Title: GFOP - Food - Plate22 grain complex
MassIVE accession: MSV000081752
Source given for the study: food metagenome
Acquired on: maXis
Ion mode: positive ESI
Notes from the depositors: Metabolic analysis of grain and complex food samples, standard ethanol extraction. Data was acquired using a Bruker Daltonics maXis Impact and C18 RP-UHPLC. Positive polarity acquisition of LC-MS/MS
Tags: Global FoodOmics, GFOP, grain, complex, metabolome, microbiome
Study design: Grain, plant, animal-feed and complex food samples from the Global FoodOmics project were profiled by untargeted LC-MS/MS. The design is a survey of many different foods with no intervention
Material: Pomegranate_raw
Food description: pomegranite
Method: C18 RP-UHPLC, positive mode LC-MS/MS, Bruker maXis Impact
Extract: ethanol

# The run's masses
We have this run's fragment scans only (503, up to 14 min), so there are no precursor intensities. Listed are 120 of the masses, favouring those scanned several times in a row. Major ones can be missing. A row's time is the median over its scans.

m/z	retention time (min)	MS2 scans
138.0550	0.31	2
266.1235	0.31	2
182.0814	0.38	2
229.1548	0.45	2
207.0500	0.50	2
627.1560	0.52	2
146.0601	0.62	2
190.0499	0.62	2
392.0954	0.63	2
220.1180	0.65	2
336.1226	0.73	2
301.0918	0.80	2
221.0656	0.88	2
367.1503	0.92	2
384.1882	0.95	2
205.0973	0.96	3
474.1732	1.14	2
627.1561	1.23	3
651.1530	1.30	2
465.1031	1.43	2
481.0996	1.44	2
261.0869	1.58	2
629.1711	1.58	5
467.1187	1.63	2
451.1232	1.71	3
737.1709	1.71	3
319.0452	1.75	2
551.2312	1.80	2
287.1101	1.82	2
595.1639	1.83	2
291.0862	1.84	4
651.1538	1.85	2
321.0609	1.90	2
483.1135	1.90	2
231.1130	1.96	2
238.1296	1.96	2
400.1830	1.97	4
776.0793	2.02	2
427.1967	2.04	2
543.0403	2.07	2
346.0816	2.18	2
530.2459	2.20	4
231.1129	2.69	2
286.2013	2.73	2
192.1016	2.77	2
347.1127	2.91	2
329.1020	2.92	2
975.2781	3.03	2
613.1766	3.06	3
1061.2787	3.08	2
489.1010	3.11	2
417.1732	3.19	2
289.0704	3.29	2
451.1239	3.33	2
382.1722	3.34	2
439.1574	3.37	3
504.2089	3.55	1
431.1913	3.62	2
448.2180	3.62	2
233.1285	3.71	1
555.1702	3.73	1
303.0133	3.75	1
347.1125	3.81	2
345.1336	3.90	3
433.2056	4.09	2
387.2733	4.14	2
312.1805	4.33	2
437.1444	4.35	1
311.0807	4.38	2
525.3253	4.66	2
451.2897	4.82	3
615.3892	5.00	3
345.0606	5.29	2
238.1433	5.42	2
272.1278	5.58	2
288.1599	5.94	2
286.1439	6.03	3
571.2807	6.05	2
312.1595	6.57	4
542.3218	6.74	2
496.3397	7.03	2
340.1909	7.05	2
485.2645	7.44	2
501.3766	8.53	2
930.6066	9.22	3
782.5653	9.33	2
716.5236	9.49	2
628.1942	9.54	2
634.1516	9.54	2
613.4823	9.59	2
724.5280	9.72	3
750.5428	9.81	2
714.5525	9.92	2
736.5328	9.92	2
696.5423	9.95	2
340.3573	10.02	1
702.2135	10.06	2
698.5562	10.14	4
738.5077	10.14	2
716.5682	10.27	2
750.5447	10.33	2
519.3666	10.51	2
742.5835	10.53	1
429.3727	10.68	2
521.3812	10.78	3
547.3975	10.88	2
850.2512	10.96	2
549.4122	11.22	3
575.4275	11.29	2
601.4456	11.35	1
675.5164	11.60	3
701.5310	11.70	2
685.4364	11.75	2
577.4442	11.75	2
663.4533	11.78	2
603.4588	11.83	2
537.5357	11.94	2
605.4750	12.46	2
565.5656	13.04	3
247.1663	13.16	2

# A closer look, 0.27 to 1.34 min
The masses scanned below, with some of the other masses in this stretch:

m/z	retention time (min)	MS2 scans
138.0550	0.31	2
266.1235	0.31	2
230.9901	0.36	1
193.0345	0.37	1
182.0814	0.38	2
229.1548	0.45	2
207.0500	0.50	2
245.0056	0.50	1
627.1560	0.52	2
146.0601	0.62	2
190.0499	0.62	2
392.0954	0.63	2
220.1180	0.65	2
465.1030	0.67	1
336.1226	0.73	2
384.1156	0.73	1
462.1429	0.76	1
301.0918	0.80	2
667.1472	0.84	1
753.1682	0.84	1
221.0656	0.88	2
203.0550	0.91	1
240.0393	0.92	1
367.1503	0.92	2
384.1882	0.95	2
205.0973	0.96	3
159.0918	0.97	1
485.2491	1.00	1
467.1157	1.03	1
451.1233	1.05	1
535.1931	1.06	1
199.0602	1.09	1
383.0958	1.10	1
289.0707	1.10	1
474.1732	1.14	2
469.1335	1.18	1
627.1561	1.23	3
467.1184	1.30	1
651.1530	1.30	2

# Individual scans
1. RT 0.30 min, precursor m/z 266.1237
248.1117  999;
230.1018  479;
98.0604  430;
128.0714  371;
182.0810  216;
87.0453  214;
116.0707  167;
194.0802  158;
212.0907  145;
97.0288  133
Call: Ion C10H20NO7+, likely [M+H]+ of C10H19NO7; structure open. Likely class: Carboxylic acids and derivatives.
Peaks:
- 230.1018 C10H16NO5+
- 182.0810 C9H12NO3+
- 128.0714 C6H10NO2+
- 116.0707 C5H10NO2+
- 98.0604 C5H8NO+
- 97.0288 C5H5O2+
Candidates for C10H19NO7 [M+H]+, with the chance of each:
- 1-[(3-carboxypropyl)amino]-1-deoxy-fructofuranose, O=C(O)CCCNCC1(O)OC(CO)C(O)C1O: 0.30
- O=C(O)CCCNCC1(O)OCC(O)C(O)C1O: 0.09
- O=C(O)CCCNC1C(O)OC(CO)C(O)C1O: 0.06
- O=C(O)CCCNCC(=O)C(O)C(O)C(O)CO: 0.04
- O=C(O)CCCNCC1OC(O)(CO)C(O)C1O: 0.03
- other: 0.48

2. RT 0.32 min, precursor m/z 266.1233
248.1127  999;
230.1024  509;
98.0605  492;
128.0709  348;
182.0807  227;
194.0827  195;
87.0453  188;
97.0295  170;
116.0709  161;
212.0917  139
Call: Composition C10H20NO7+; not identified further. Likely class: Carboxylic acids and derivatives.
Peaks:
- 248.1127 C10H18NO6+
- 230.1024 C10H16NO5+
- 212.0917 C10H14NO4+
- 182.0807 C9H12NO3+
- 128.0709 C6H10NO2+
- 116.0709 C5H10NO2+
- 98.0605 C5H8NO+

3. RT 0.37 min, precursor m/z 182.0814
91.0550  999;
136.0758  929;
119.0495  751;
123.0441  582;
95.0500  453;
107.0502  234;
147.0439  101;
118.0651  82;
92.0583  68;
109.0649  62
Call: Level 2: Tyrosine | C9H11NO3 | [M+H]+ | NC(Cc1ccc(O)cc1)C(=O)O. (Organic acids and derivatives / Carboxylic acids and derivatives).
Peaks:
- 147.0439 C9H7O2+
- 136.0758 C8H10NO+ tyrosine immonium
- 123.0441 C7H7O2+
- 119.0495 C8H7O+
- 118.0651 C8H8N+
- 109.0649 C7H9O+ from *Cc1ccc(O)cc1
- 107.0502 C7H7O+ hydroxybenzyl
- 95.0500 C6H7O+ from *c1ccc(O)cc1
- 91.0550 C7H7+ benzyl/tropylium

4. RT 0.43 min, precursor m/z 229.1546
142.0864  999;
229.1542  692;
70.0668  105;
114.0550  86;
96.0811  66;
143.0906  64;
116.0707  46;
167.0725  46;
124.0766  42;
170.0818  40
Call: Tentatively Tmap, CC(C(=O)N1CCCC1C(=O)[O-])[N+](C)(C)C (C11H21N2O3, [M]+).
Peaks:
- 229.1542 C11H21N2O3+ (precursor)
- 142.0864 C7H12NO2+
- 124.0766 C7H10NO+
- 116.0707 C5H10NO2+
- 114.0550 C5H8NO2+
- 96.0811 C6H10N+
Candidates, with the chance of each:
- Tmap, CC(C(=O)N1CCCC1C(=O)[O-])[N+](C)(C)C as [M]+: 0.69
- C[N+](C)(C)CCC(=O)N1CCCC1C(=O)O as [M]+ (in silico): 0.03
- other: 0.28

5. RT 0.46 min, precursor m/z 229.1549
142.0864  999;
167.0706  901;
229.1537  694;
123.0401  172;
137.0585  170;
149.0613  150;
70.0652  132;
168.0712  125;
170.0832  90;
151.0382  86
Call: Composition C11H21N2O3+; not identified further. This scan alone may not settle the call.

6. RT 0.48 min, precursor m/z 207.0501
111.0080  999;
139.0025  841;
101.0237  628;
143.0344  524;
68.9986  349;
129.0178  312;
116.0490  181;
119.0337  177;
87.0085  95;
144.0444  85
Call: Ion C7H11O7+, likely [M+H]+ of C7H10O7; structure open. Likely class: Carboxylic acids and derivatives.
Peaks:
- 143.0344 C6H7O4+
- 129.0178 C5H5O4+
- 119.0337 C4H7O4+
- 111.0080 C5H3O3+
- 101.0237 C4H5O3+
- 87.0085 C3H3O3+
Candidates for C7H10O7 [M+H]+, with the chance of each:
- 2-hydroxy-2-(2-methoxy-2-oxoethyl)butanedioic acid, COC(=O)CC(O)(CC(=O)O)C(=O)O: 0.37
- 3-Hydroxy-3-(methoxycarbonyl)pentanedioic acid, COC(=O)C(O)(CC(=O)O)CC(=O)O: 0.06
- other: 0.57

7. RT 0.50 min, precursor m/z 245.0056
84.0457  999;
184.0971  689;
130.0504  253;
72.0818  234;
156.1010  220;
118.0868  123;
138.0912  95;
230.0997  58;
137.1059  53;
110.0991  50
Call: Comes out with scan 6, and the two masses fit one molecule, C7H10O7, as [M+H]+ there and [M+K]+ here. The ion is then C7H10KO7+.

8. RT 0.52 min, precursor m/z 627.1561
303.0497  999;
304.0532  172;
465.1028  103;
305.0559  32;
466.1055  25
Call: Composition C27H31O17+; not identified further. Likely class: Flavonoids.
Peaks:
- 465.1028 C21H21O12+
- 303.0497 C15H11O7+
Candidates, with the chance of each:
- Delphinidin 3,5-diglucoside, OCC1OC(Oc2cc3c(OC4OC(CO)C(O)C(O)C4O)cc(O)cc3[o+]c2-c2cc(O)c(O)c(O)c2)C(O)C(O)C1O as [M]+: 0.09
- q-Gal-glu, O=c1c(OC2OC(CO)C(O)C(O)C2O)c(-c2ccc(O)c(O)c2)oc2cc(OC3OC(CO)C(O)C(O)C3O)cc(O)c12 as [M+H]+: 0.08
- other: 0.83

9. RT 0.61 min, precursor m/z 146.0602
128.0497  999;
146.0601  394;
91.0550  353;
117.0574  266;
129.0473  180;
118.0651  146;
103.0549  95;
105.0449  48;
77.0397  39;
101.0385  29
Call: Composition C9H8NO+; not identified further. Likely class: Isoquinolines and derivatives.
Peaks:
- 146.0601 C9H8NO+ (precursor)
- 128.0497 C9H6N+
- 118.0651 C8H8N+
- 117.0574 C8H7N+•
- 103.0549 C8H7+
- 91.0550 C7H7+

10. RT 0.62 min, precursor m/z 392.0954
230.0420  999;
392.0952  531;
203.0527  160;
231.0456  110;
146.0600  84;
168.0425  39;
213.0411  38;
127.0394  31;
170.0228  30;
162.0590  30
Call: Ion C16H19NNaO9+, likely [M+Na]+ of C16H19NO9; structure open.
Peaks:
- 392.0952 C16H19NNaO9+ (precursor)
- 230.0420 C10H9NNaO4+
- 203.0527 C6H12NaO6+
- 146.0600 C9H8NO+
Candidates for C16H19NO9 [M+Na]+, with the chance of each:
- O=C(O)CC1(OC2OC(CO)C(O)C(O)C2O)C(=O)Nc2ccccc21: 0.16
- other: 0.84

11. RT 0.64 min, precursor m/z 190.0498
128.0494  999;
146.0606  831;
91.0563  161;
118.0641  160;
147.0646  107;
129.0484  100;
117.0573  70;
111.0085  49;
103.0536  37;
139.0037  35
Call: Composition C10H8NO3+; not identified further.
Peaks:
- 146.0606 C9H8NO+
- 128.0494 C9H6N+
- 111.0085 C5H3O3+
Candidates, with the chance of each:
- 2-hydroxyquinolin-1-ium-1-carboxylic acid, O=C(O)[n+]1c(O)ccc2ccccc21 as [M+H]+: 0.23
- quinolin-8-yl hydrogen carbonate, O=C(O)Oc1cccc2cccnc12 as [M+H]+: 0.13
- 1-oxoisoquinoline-2-carboxylic acid, O=C(O)n1ccc2ccccc2c1=O as [M+H]+: 0.10
- 4-oxoquinoline-1-carboxylic acid, O=C(O)n1ccc(=O)c2ccccc21 as [M+H]+: 0.07
- other: 0.47

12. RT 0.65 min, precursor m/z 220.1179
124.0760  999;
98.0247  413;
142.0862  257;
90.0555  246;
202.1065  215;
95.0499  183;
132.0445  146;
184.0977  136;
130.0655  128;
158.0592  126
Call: [M+H]+ of C9H17NO5: pantothenic acid, CC(C)(CO)C(O)C(=O)NCCC(=O)O. Likely class: Organooxygen compounds.
Peaks:
- 184.0977 C9H14NO3+
- 142.0862 C7H12NO2+
- 132.0445 C8H6NO+
- 130.0655 C9H8N+
- 124.0760 C7H10NO+
- 98.0247 C4H4NO2+
- 95.0499 C6H7O+
- 90.0555 C3H8NO2+
Candidates for C9H17NO5 [M+H]+, with the chance of each:
- pantothenic acid, CC(C)(CO)C(O)C(=O)NCCC(=O)O: 0.93
- other: 0.07

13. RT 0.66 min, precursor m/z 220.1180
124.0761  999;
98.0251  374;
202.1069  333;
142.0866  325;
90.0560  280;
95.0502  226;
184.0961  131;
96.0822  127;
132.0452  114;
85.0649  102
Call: Ion formula probably C9H18NO5+. The call may need more than this one scan.
Peaks:
- 202.1069 C9H16NO4+
- 184.0961 C9H14NO3+
- 142.0866 C7H12NO2+
- 132.0452 C8H6NO+
- 124.0761 C7H10NO+
- 95.0502 C6H7O+
- 90.0560 C3H8NO2+
- 85.0649 C5H9O+
Candidates for C9H17NO5 [M+H]+, with the chance of each:
- pantothenic acid, CC(C)(CO)C(O)C(=O)NCCC(=O)O: 0.51
- other: 0.49

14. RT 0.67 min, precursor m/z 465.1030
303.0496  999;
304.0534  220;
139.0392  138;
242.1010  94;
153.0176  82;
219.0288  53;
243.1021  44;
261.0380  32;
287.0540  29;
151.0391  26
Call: Composition C21H21O12+; not identified further. Likely class: Flavonoids.
Peaks:
- 303.0496 C15H11O7+
- 219.0288 C11H7O5+
- 153.0176 C7H5O4+
- 139.0392 C7H7O3+

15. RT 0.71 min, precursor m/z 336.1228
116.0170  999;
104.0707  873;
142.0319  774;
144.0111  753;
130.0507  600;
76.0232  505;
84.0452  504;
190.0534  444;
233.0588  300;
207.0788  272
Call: [M+H]+ of C12H21N3O6S; probably Glutathione ethyl ester, CCOC(=O)CNC(=O)C(CS)NC(=O)CCC(N)C(=O)O or a near isomer. Likely class: Carboxylic acids and derivatives.
Peaks:
- 233.0588 C8H13N2O4S+
- 190.0534 C7H12NO3S+
- 144.0111 C5H6NO2S+
- 142.0319 C6H8NOS+
- 130.0507 C5H8NO3+
- 116.0170 C4H6NOS+
- 104.0707 C4H10NO2+
- 84.0452 C4H6NO+

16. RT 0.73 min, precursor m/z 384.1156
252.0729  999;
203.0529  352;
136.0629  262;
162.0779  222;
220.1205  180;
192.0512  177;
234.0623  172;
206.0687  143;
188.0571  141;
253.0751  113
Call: [M+H]+ of C14H17N5O8, probably S-N6-succinyladenosine, O=C(O)CC(Nc1ncnc2c1ncn2C1OC(CO)C(O)C1O)C(=O)O.
Peaks:
- 252.0729 C9H10N5O4+ from *n1cnc2c(NC(CC(=O)O)C(=O)O)ncnc21
- 234.0623 C9H8N5O3+
- 206.0687 C10H10N2O3+•
- 203.0529 C6H9N3O5+•
- 188.0571 C8H6N5O+
- 162.0779 C7H8N5+
Candidates for C14H17N5O8 [M+H]+, with the chance of each:
- S-N6-succinyladenosine, O=C(O)CC(Nc1ncnc2c1ncn2C1OC(CO)C(O)C1O)C(=O)O: 0.72
- other: 0.28

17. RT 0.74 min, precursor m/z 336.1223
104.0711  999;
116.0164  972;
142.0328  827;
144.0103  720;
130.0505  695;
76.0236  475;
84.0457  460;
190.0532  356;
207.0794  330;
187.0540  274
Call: [M+H]+ of C12H21N3O6S; probably Glutathione ethyl ester, CCOC(=O)CNC(=O)C(CS)NC(=O)CCC(N)C(=O)O or a near isomer. Likely class: Carboxylic acids and derivatives.
Peaks:
- 207.0794 C7H15N2O3S+
- 190.0532 C7H12NO3S+
- 187.0540 C7H11N2O2S+
- 142.0328 C6H8NOS+
- 130.0505 C5H8NO3+
- 116.0164 C4H6NOS+
- 104.0711 C4H10NO2+

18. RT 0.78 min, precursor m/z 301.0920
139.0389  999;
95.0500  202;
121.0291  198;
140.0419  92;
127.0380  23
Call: Ion C13H17O8+, likely [M+H]+ of C13H16O8; structure open. Likely class: Organooxygen compounds.
Peaks:
- 139.0389 C7H7O3+
- 121.0291 C7H5O2+
- 95.0500 C6H7O+
Candidates for C13H16O8 [M+H]+, with the chance of each:
- Benzoic acid + 1O, O-Hex, O=C(O)c1ccc(OC2OC(CO)C(O)C(O)C2O)cc1: 0.10
- 1-(4-Hydroxybenzoyl)glucose, O=C(OC1OC(CO)C(O)C(O)C1O)c1ccc(O)cc1: 0.09
- other: 0.81

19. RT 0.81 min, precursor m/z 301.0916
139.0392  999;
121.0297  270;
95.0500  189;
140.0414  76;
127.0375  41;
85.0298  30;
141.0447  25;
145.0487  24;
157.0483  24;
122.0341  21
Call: Precursor loses C6H10O5 to 139.0392. Low-mass fragments fit 139.0392 C7H7O3+.

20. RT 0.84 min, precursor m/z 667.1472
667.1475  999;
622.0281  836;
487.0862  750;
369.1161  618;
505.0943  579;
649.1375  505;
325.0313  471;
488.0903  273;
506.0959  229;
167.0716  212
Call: Ion formula probably C27H32NaO18+.
Peaks:
- 667.1475 C27H32NaO18+ (precursor)
- 649.1375 C27H30NaO17+
- 505.0943 C21H22NaO13+
- 487.0862 C21H20NaO12+
- 369.1161 C15H22NaO9+
- 325.0313 C15H10NaO7+

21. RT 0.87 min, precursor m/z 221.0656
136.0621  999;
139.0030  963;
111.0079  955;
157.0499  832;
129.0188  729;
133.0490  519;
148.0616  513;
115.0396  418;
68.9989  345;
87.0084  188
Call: Ion C8H13O7+, likely [M+H]+ of C8H12O7; structure open. Likely class: Carboxylic acids and derivatives.
Peaks:
- 157.0499 C7H9O4+
- 133.0490 C5H9O4+
- 129.0188 C5H5O4+
- 115.0396 C5H7O3+
- 111.0079 C5H3O3+
- 87.0084 C3H3O3+
Candidates for C8H12O7 [M+H]+, with the chance of each:
- 2-(2-ethoxy-2-oxoethyl)-2-hydroxybutanedioic acid, CCOC(=O)CC(O)(CC(=O)O)C(=O)O: 0.40
- Citronensauredimethylester, COC(=O)CC(O)(CC(=O)OC)C(=O)O: 0.04
- 3-ethoxycarbonyl-3-hydroxypentanedioic acid, CCOC(=O)C(O)(CC(=O)O)CC(=O)O: 0.03
- other: 0.53

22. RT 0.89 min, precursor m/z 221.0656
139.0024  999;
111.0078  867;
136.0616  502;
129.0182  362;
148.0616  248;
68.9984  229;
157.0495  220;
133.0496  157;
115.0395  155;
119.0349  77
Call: Ion C8H13O7+, likely [M+H]+ of C8H12O7; structure open. Likely class: Carboxylic acids and derivatives.
Peaks:
- 157.0495 C7H9O4+
- 133.0496 C5H9O4+
- 129.0182 C5H5O4+
- 119.0349 C4H7O4+
- 115.0395 C5H7O3+
- 111.0078 C5H3O3+
Candidates for C8H12O7 [M+H]+, with the chance of each:
- 2-(2-ethoxy-2-oxoethyl)-2-hydroxybutanedioic acid, CCOC(=O)CC(O)(CC(=O)O)C(=O)O: 0.40
- Citronensauredimethylester, COC(=O)CC(O)(CC(=O)OC)C(=O)O: 0.04
- 3-ethoxycarbonyl-3-hydroxypentanedioic acid, CCOC(=O)C(O)(CC(=O)O)CC(=O)O: 0.03
- other: 0.53

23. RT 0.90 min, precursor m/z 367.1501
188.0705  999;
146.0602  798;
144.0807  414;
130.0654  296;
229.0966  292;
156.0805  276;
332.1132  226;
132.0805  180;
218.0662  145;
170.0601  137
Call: 1-beta-D-Glucopyranosyl-L-tryptophan, C17H22N2O7, [M+H]+, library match (level 2). SMILES NC(Cc1cn(C2OC(CO)C(O)C(O)C2O)c2ccccc12)C(=O)O. Class: Nucleosides, nucleotides, and analogues / Nucleoside and nucleotide analogues.
Peaks:
- 332.1132 C17H18NO6+
- 229.0966 C13H13N2O2+
- 218.0662 C8H12NO6+
- 188.0705 C11H10NO2+
- 170.0601 C11H8NO+
- 156.0805 C11H10N+
- 146.0602 C9H8NO+
- 144.0807 C10H10N+
- 132.0805 C9H10N+
- 130.0654 C9H8N+ indolylmethyl (quinolinium)

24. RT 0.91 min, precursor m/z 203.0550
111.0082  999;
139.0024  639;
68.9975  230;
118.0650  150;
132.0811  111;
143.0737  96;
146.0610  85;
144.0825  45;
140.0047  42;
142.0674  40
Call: Ion C8H11O6+, likely [M+H]+ of C8H10O6; structure open. Likely class: Carboxylic acids and derivatives.
Peaks:
- 111.0082 C5H3O3+
- 68.9975 C3HO2+

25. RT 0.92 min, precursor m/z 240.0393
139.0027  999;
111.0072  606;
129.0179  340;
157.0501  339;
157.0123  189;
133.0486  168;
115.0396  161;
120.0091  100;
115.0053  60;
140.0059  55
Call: Low-mass fragments fit 111.0072 C5H3O3+.

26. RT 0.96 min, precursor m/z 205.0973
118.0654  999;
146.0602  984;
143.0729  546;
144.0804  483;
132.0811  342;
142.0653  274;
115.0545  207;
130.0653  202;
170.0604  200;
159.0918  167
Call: C11H12N2O2, seen as [M+H]+. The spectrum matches Tryptophan, NC(Cc1c[nH]c2ccccc12)C(=O)O (MSI level 2). Belongs to Organoheterocyclic compounds > Indoles and derivatives.
Peaks:
- 170.0604 C11H8NO+
- 159.0918 C10H11N2+ tryptophan immonium
- 146.0602 C9H8NO+
- 144.0804 C10H10N+
- 143.0729 C10H9N+•
- 142.0653 C10H8N+
- 132.0811 C9H10N+ from *Cc1c[nH]c2ccccc12
- 130.0653 C9H8N+ indolylmethyl (quinolinium)
- 118.0654 C8H8N+ from *c1c[nH]c2ccccc12
- 115.0545 C9H7+

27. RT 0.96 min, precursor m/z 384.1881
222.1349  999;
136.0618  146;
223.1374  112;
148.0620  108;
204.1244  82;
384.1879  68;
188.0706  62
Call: Ion C16H26N5O6+, likely [M+H]+ of C16H25N5O6; structure open.
Peaks:
- 384.1879 C16H26N5O6+ (precursor)
- 222.1349 C10H16N5O+
- 204.1244 C10H14N5+
- 188.0706 C11H10NO2+
- 148.0620 C6H6N5+
- 136.0618 C5H6N5+
Candidates for C16H25N5O6 [M+H]+, with the chance of each:
- Dihydrozeatin O-Glucoside, CC(CCNc1ncnc2[nH]cnc12)COC1OC(CO)C(O)C(O)C1O: 0.22
- Dihydrozeatin-9-glucoside, CC(CO)CCNc1ncnc2c1ncn2C1OC(CO)C(O)C(O)C1O: 0.20
- dihydrozeatin-7-N-glucose, CC(CO)CCNc1ncnc2ncn(C3OC(CO)C(O)C(O)C3O)c12: 0.19
- other: 0.39

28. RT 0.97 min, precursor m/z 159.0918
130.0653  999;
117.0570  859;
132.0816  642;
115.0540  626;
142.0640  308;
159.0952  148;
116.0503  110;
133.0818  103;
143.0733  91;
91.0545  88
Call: Ion C10H11N2+, likely [M+H]+ of C10H10N2; structure open. Likely class: Indoles and derivatives.
Peaks:
- 132.0816 C9H10N+
- 130.0653 C9H8N+
- 117.0570 C8H7N+•
- 116.0503 C8H6N+
- 115.0540 C9H7+
- 91.0545 C7H7+
Candidates for C10H10N2 [M+H]+, with the chance of each:
- 1,2,3,4-tetrahydropyrrolo[2,3-b]indole, c1ccc2c3c([nH]c2c1)NCC3: 0.39
- 3-(aziridin-2-yl)-1H-indole, c1ccc2c(C3CN3)c[nH]c2c1: 0.10
- 2-(1H-indol-3-yl)ethanimine, N=CCc1c[nH]c2ccccc12: 0.06
- other: 0.45

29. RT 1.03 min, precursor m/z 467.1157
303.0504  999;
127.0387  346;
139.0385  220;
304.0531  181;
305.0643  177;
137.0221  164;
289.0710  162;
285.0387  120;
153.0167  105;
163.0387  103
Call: Composition C21H23O12+; not identified further.
Peaks:
- 303.0504 C15H11O7+
- 289.0710 C15H13O6+
- 285.0387 C15H9O6+
- 163.0387 C9H7O3+
- 139.0385 C7H7O3+
- 127.0387 C6H7O3+

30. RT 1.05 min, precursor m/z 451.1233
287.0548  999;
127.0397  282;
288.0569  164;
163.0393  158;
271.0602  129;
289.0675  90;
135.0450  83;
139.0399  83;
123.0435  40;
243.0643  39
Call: Ion C21H23O11+, likely [M+H]+ of C21H22O11; structure open. Likely class: Flavonoids.
Peaks:
- 287.0548 C15H11O6+
- 271.0602 C15H11O5+
- 163.0393 C9H7O3+
- 139.0399 C7H7O3+
- 135.0450 C8H7O2+
- 127.0397 C6H7O3+
Candidates for C21H22O11 [M+H]+, with the chance of each:
- Astilbin, CC1OC(OC2C(=O)c3c(O)cc(O)cc3OC2c2ccc(O)c(O)c2)C(O)C(O)C1O: 0.10
- OCC1OC(OC2=Cc3c(O)cc(O)cc3OC2c2ccc(O)c(O)c2)C(O)C(O)C1O: 0.04
- other: 0.86

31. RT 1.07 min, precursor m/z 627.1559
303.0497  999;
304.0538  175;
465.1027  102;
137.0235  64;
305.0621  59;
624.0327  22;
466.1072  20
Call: Composition C27H31O17+; not identified further. Likely class: Flavonoids.
Peaks:
- 465.1027 C21H21O12+
- 303.0497 C15H11O7+
- 137.0235 C7H5O3+
Candidates, with the chance of each:
- Delphinidin 3,5-diglucoside, OCC1OC(Oc2cc3c(OC4OC(CO)C(O)C(O)C4O)cc(O)cc3[o+]c2-c2cc(O)c(O)c(O)c2)C(O)C(O)C1O as [M]+: 0.12
- q-Gal-glu, O=c1c(OC2OC(CO)C(O)C(O)C2O)c(-c2ccc(O)c(O)c2)oc2cc(OC3OC(CO)C(O)C(O)C3O)cc(O)c12 as [M+H]+: 0.04
- other: 0.84

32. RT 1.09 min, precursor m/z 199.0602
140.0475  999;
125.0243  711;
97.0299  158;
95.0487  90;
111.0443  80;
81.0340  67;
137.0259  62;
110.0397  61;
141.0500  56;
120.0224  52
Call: Tentatively Syringic acid, COc1cc(C(=O)O)cc(OC)c1O (C9H10O5, [M+H]+). The call may need more than this one scan.
Peaks:
- 140.0475 C7H8O3+•
- 125.0243 C6H5O3+
- 111.0443 C6H7O2+
- 95.0487 C6H7O+
- 81.0340 C5H5O+
Candidates for C9H10O5 [M+H]+, with the chance of each:
- Syringic acid, COc1cc(C(=O)O)cc(OC)c1O: 0.51
- other: 0.49

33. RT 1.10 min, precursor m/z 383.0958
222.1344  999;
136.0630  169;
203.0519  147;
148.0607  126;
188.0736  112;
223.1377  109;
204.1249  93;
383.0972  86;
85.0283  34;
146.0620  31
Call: Composition C15H20NaO10+; not identified further. Another ion of the same compound would help confirm this. Much of the strong signal is not assigned to this ion.

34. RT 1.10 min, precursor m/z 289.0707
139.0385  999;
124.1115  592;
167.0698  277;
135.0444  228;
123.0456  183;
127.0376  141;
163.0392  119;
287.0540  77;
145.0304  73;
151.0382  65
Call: Composition C15H13O6+; not identified further.
Peaks:
- 163.0392 C9H7O3+
- 151.0382 C8H7O3+
- 139.0385 C7H7O3+
- 135.0444 C8H7O2+

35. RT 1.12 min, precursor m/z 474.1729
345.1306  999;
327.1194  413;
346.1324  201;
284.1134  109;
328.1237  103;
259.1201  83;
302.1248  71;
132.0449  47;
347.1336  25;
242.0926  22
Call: [M+H]+ of C20H23N7O7, probably Folinic acid, Nc1nc(=O)c2c([nH]1)NCC(CNc1ccc(C(=O)NC(CCC(=O)O)C(=O)O)cc1)N2C=O. Likely class: Carboxylic acids and derivatives.
Peaks:
- 345.1306 C15H17N6O4+
- 259.1201 C13H15N4O2+
- 132.0449 C8H6NO+
Candidates for C20H23N7O7 [M+H]+, with the chance of each:
- Folinic acid, Nc1nc(=O)c2c([nH]1)NCC(CNc1ccc(C(=O)NC(CCC(=O)O)C(=O)O)cc1)N2C=O: 0.75
- CN1C(=O)c2nc(N)nc(=O)n2CC1CNc1ccc(C(=O)NC(CCC(=O)O)C(=O)O)cc1: 0.05
- 10-Formyltetrahydrofolate, Nc1nc2c(c(=O)[nH]1)NC(CN(C=O)c1ccc(C(=O)NC(CCC(=O)O)C(=O)O)cc1)CN2: 0.03
- other: 0.17

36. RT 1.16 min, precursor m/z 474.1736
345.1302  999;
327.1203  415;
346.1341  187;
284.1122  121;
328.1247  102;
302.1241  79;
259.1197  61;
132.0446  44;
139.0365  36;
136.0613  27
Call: [M+H]+ of C20H23N7O7, probably Folinic acid, Nc1nc(=O)c2c([nH]1)NCC(CNc1ccc(C(=O)NC(CCC(=O)O)C(=O)O)cc1)N2C=O. Likely class: Carboxylic acids and derivatives.
Peaks:
- 345.1302 C15H17N6O4+
- 284.1122 C13H18NO6+
- 259.1197 C13H15N4O2+
- 132.0446 C8H6NO+
Candidates for C20H23N7O7 [M+H]+, with the chance of each:
- Folinic acid, Nc1nc(=O)c2c([nH]1)NCC(CNc1ccc(C(=O)NC(CCC(=O)O)C(=O)O)cc1)N2C=O: 0.75
- CN1C(=O)c2nc(N)nc(=O)n2CC1CNc1ccc(C(=O)NC(CCC(=O)O)C(=O)O)cc1: 0.05
- 10-Formyltetrahydrofolate, Nc1nc2c(c(=O)[nH]1)NC(CN(C=O)c1ccc(C(=O)NC(CCC(=O)O)C(=O)O)cc1)CN2: 0.03
- other: 0.17

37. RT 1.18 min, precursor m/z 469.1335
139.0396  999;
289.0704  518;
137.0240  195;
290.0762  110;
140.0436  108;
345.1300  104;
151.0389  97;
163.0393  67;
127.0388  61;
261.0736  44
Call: Ion C21H25O12+, likely [M+H]+ of C21H24O12; structure open.
Peaks:
- 289.0704 C15H13O6+
- 163.0393 C9H7O3+
- 151.0389 C8H7O3+
- 139.0396 C7H7O3+
- 137.0240 C7H5O3+
- 127.0388 C6H7O3+
Candidates for C21H24O12 [M+H]+, with the chance of each:
- OCC1OC(OC2(O)Cc3c(O)cc(O)cc3OC2c2ccc(O)c(O)c2)C(O)C(O)C1O: 0.06
- OCC1OC(OC2(c3ccc(O)c(O)c3)Oc3cc(O)cc(O)c3CC2O)C(O)C(O)C1O: 0.05
- other: 0.89

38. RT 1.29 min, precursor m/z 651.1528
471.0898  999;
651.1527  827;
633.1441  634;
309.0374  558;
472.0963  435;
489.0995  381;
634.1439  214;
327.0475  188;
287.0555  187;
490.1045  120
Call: Ion C27H32NaO17+, likely [M+Na]+ of C27H32O17; structure open.
Peaks:
- 651.1527 C27H32NaO17+ (precursor)
- 633.1441 C27H30NaO16+
- 489.0995 C21H22NaO12+
- 472.0963 C21H21NaO11+•
- 471.0898 C21H20NaO11+
- 327.0475 C15H12NaO7+
- 309.0374 C15H10NaO6+
- 287.0555 C15H11O6+

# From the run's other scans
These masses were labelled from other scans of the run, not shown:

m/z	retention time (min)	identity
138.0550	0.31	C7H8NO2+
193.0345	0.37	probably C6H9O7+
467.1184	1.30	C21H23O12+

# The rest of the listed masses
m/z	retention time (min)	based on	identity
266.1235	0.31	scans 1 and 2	probably C10H19NO7 [M+H]+
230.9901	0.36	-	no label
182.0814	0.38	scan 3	putatively Tyrosine, C9H11NO3 [M+H]+
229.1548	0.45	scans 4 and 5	tentatively Tmap, C11H21N2O3 [M]+
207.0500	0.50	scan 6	probably C7H10O7 [M+H]+
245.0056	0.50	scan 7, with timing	probably [M+K]+ of the molecule that gives 207.0500 (C7H10O7)
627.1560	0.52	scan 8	C27H31O17+
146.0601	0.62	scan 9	C9H8NO+
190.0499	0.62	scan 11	C10H8NO3+
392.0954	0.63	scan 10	probably C16H19NO9 [M+Na]+
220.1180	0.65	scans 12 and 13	pantothenic acid, C9H17NO5 [M+H]+
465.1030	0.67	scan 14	C21H21O12+
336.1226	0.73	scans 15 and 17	likely Glutathione ethyl ester or an isomer, C12H21N3O6S [M+H]+
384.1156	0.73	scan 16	likely S-N6-succinyladenosine, C14H17N5O8 [M+H]+
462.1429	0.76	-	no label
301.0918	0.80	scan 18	probably C13H16O8 [M+H]+
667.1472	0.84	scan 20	tentatively C27H32NaO18+
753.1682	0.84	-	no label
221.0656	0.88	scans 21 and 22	probably C8H12O7 [M+H]+
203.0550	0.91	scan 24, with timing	probably C8H10O6 [M+H]+, though it may just be [M+2Na-H]+ of the molecule that gives 159.0918 (C10H10N2)
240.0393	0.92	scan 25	no label
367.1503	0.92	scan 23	putatively 1-beta-D-Glucopyranosyl-L-tryptophan, C17H22N2O7 [M+H]+
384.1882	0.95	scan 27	probably C16H25N5O6 [M+H]+
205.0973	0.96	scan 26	putatively Tryptophan, C11H12N2O2 [M+H]+
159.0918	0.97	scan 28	probably C10H10N2 [M+H]+
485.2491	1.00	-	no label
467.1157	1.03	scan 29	C21H23O12+
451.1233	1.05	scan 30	probably C21H22O11 [M+H]+
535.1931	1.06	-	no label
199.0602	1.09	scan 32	tentatively Syringic acid, C9H10O5 [M+H]+
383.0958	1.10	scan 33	probably C15H20NaO10+ (the spectrum may be mixed)
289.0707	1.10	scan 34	C15H13O6+
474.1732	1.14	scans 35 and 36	likely Folinic acid, C20H23N7O7 [M+H]+
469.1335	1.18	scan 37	probably C21H24O12 [M+H]+
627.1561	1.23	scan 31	C27H31O17+
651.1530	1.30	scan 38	probably C27H32O17 [M+Na]+

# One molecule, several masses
- At 0.50 min, 2 masses probably come from one molecule, C7H10O7: 207.0500 [M+H]+ and 245.0056 [M+K]+.